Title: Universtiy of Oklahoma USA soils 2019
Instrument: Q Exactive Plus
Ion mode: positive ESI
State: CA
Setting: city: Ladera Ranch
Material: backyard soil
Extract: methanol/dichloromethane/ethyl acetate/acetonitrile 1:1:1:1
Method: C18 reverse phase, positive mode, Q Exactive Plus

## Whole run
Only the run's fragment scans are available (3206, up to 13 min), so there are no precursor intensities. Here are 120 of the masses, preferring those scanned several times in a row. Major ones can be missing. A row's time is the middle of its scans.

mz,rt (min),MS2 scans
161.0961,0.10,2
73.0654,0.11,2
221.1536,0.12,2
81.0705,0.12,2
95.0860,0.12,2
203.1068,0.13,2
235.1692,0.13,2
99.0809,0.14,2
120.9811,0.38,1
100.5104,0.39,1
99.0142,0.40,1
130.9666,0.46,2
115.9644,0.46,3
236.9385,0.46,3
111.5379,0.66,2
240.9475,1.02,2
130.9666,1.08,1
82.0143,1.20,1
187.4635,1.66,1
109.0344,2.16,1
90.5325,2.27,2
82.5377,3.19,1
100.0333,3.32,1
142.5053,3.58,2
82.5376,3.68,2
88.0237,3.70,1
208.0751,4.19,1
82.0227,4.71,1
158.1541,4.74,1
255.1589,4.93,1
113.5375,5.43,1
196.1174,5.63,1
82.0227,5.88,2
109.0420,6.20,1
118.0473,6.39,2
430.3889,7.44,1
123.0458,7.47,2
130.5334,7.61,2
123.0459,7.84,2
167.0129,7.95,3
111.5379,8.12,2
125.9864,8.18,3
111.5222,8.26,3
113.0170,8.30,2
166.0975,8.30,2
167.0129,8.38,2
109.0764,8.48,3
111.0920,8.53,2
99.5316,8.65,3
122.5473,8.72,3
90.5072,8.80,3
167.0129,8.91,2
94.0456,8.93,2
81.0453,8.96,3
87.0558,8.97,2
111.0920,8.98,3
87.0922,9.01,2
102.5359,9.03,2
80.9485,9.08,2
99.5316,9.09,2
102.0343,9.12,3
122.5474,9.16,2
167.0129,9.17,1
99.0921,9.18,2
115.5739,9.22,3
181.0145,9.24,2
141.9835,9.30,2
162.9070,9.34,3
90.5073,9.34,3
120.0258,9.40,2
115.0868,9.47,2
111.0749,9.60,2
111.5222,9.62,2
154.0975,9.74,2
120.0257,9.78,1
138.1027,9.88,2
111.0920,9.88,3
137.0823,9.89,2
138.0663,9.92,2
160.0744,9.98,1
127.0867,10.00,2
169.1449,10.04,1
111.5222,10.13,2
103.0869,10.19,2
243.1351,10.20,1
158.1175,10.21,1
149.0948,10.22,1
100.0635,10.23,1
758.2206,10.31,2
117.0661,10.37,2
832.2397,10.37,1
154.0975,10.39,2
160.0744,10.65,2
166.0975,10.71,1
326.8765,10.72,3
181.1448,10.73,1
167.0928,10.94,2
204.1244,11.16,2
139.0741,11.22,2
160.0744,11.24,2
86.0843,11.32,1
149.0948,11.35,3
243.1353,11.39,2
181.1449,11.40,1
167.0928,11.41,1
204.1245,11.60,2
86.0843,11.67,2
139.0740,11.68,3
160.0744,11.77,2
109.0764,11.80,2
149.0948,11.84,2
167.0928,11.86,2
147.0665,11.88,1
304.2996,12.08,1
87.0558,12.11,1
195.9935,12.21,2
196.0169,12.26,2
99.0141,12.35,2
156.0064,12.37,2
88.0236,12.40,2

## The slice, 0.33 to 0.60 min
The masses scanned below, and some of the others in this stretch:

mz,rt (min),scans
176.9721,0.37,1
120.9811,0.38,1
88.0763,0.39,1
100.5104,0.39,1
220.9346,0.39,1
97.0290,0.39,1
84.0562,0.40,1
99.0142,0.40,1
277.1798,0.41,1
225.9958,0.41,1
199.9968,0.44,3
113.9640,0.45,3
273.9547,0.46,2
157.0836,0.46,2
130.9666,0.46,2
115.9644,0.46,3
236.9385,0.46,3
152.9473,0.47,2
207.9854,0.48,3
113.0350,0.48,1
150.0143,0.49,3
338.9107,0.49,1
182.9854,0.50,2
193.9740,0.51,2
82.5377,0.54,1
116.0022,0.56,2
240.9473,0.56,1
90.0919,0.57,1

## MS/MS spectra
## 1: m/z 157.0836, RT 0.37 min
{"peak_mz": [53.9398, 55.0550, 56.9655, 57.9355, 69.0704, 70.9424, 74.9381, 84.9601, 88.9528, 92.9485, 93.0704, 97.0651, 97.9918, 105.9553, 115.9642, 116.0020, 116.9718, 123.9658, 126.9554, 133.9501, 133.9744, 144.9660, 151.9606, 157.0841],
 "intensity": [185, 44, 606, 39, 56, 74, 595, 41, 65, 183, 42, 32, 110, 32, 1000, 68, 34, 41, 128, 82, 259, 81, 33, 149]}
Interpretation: Tentative composition C6H14NaO3+. Another ion of the same compound would help confirm this. Some main peaks are unassigned, so the spectrum may be mixed.

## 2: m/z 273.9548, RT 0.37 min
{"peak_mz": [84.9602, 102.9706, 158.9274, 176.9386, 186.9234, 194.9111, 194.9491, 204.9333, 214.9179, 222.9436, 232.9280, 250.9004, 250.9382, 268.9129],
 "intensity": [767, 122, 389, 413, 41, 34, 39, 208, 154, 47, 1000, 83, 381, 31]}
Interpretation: Likely inorganic or metal-containing ion.

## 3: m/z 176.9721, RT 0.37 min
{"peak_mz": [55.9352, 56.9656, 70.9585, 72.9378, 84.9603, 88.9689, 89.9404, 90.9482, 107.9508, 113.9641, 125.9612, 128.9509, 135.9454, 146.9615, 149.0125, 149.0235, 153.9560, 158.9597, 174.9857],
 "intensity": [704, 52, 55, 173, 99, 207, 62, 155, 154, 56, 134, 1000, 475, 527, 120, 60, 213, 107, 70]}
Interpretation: Likely inorganic or metal-containing ion.

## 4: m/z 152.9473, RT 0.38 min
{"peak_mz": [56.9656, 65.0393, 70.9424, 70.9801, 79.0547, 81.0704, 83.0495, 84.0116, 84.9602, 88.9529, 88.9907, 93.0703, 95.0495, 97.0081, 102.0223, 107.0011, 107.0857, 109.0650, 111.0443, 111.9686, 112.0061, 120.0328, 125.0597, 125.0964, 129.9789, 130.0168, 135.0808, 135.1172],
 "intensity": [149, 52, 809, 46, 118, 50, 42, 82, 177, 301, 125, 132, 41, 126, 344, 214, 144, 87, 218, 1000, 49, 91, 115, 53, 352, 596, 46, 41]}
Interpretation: Unknown.

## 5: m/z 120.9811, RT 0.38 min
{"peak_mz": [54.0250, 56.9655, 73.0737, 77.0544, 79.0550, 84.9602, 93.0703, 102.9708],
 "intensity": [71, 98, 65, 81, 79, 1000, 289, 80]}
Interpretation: Likely inorganic or metal-containing ion.

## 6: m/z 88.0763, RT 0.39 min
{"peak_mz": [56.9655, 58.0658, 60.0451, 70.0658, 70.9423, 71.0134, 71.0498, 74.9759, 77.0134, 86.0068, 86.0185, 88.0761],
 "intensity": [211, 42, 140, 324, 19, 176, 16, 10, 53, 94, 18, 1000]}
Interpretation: Tentative composition C4H10NO+. A better scan would help confirm this.

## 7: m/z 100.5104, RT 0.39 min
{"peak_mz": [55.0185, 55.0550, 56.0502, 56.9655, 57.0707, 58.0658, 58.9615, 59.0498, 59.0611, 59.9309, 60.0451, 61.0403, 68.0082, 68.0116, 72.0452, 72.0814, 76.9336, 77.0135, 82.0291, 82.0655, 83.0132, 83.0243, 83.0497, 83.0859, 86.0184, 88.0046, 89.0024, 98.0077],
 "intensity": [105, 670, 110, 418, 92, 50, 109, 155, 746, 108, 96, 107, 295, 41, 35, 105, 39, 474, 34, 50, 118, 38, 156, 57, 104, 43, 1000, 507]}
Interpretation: Not annotated.

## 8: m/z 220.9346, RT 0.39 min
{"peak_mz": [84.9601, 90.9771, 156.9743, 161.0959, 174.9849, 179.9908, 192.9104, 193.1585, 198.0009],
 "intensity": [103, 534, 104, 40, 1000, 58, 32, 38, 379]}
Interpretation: Likely inorganic or metal-containing ion.

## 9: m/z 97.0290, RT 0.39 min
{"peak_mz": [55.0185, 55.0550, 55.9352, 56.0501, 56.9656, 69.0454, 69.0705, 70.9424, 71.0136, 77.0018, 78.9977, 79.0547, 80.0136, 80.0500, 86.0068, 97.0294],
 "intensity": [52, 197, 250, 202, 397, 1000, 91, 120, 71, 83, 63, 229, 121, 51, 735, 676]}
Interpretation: The ion is C5H5O2+. A better scan would help confirm this.

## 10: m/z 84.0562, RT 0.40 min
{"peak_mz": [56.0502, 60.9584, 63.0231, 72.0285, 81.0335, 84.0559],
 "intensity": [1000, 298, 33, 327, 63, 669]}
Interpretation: Ion C3H6N3+, likely [M+H]+ of C3H5N3; structure open.

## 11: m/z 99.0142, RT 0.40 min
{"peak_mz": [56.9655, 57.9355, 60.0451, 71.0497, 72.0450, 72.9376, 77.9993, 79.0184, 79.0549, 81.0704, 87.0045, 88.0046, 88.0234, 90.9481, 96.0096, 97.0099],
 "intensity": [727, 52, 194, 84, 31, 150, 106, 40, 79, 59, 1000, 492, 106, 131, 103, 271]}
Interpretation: No confident match or formula.

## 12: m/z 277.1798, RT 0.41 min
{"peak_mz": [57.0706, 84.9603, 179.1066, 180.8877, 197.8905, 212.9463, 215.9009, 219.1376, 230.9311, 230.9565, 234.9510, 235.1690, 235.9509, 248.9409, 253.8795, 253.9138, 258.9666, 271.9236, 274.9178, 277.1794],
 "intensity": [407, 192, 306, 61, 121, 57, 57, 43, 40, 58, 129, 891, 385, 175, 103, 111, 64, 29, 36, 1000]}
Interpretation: Tentative composition C17H25O3+. A better scan would help confirm this.
Fragment ions:
57.0706 = C4H9+
179.1066 = C11H15O2+
219.1376 = C14H19O2+
235.1690 = C15H23O2+
277.1794 = precursor

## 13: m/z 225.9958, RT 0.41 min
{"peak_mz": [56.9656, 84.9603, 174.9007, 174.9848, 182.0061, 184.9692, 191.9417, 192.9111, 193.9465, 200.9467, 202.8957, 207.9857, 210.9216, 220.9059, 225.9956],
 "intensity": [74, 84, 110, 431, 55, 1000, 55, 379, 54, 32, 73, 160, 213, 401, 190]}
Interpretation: Likely inorganic or metal-containing ion.

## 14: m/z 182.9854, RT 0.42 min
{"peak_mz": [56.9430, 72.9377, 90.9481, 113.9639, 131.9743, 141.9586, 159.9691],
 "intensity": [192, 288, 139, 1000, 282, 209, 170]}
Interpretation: Likely inorganic or metal-containing ion.

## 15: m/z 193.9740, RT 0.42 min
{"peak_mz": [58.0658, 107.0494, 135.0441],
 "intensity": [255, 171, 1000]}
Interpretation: Unknown.

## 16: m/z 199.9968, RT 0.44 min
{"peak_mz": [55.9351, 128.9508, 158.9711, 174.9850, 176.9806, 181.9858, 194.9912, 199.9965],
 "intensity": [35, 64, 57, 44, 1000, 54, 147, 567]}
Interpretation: Likely inorganic or metal-containing ion.

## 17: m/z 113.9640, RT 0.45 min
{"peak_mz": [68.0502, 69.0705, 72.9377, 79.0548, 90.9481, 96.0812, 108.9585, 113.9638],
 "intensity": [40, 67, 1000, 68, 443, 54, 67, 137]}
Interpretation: Likely iron adduct ion: FeC2H4NO+.

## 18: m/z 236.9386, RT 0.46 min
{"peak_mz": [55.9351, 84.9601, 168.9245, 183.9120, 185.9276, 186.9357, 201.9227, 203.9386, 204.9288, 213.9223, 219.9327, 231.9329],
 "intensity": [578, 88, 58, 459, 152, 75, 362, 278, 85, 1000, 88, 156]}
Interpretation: Likely inorganic or metal-containing ion.

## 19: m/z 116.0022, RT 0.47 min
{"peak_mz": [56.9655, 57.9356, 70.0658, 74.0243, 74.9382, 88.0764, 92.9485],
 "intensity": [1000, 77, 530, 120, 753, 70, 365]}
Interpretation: Unassigned.

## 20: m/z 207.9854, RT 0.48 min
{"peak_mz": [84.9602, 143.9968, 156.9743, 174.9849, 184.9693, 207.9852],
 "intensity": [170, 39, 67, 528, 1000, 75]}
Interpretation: Likely inorganic or metal-containing ion.

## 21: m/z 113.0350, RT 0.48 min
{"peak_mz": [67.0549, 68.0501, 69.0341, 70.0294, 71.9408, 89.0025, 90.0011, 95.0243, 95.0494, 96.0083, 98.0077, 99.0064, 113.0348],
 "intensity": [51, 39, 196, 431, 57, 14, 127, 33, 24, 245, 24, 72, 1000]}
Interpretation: Tentatively Uracil, O=c1cc[nH]c(=O)[nH]1 (C4H4N2O2, [M+H]+).
Fragment ions:
70.0294 = C3H4NO+
95.0243 = C4H3N2O+
96.0083 = C4H2NO2+
113.0348 = precursor
Structure candidates for C4H4N2O2 [M+H]+, most likely first:
Uracil, O=c1cc[nH]c(=O)[nH]1 65%
not listed 35%

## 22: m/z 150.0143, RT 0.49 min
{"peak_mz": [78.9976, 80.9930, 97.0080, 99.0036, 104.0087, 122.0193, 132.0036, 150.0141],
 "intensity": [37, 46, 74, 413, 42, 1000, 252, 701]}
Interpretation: Precursor loses H2O to 132.0036, CO to 122.0193.

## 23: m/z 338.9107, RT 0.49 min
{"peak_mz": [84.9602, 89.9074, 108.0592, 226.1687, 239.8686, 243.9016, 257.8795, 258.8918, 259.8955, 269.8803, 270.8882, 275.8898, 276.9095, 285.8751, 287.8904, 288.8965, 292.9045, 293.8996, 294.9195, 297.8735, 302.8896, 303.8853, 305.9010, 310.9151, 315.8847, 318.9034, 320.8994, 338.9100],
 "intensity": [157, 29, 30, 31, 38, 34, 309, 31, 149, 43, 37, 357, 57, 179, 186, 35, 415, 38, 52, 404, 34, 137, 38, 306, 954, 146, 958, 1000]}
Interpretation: Likely inorganic or metal-containing ion.

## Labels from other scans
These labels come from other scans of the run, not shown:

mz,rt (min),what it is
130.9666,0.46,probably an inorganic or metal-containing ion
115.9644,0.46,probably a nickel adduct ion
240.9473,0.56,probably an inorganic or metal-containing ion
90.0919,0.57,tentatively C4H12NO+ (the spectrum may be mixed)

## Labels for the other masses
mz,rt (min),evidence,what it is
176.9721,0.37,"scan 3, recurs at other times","probably an inorganic or metal-containing ion (perhaps background, or a peak's tail)"
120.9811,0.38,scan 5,probably an inorganic or metal-containing ion
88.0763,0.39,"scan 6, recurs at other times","tentatively C4H10NO+ (perhaps background, or a peak's tail)"
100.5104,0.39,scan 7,unassigned
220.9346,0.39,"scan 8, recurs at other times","probably an inorganic or metal-containing ion (perhaps background, or a peak's tail)"
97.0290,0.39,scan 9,probably C5H5O2+
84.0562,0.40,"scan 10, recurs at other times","probably C3H5N3 [M+H]+ (perhaps background, or a peak's tail)"
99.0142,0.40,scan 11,unassigned
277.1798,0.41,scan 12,tentatively C17H25O3+
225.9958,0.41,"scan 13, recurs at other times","probably an inorganic or metal-containing ion (perhaps background, or a peak's tail)"
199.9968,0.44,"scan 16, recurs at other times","probably an inorganic or metal-containing ion (perhaps background, or a peak's tail)"
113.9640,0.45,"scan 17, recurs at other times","probably an iron adduct ion (perhaps background, or a peak's tail)"
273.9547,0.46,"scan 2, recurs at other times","probably an inorganic or metal-containing ion (perhaps background, or a peak's tail)"
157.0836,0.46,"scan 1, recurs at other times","tentatively C6H14NaO3+ (the spectrum may be mixed) (perhaps background, or a peak's tail)"
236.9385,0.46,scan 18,probably an inorganic or metal-containing ion
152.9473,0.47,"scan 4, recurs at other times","unassigned (perhaps background, or a peak's tail)"
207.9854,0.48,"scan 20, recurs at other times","probably an inorganic or metal-containing ion (perhaps background, or a peak's tail)"
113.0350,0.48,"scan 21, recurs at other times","tentatively Uracil, C4H4N2O2 [M+H]+ (perhaps background, or a peak's tail)"
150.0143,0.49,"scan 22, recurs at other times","unassigned (perhaps background, or a peak's tail)"
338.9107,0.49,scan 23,probably an inorganic or metal-containing ion
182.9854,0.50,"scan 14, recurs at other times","probably an inorganic or metal-containing ion (perhaps background, or a peak's tail)"
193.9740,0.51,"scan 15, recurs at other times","unassigned (perhaps background, or a peak's tail)"
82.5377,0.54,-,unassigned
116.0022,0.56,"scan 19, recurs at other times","unassigned (perhaps background, or a peak's tail)"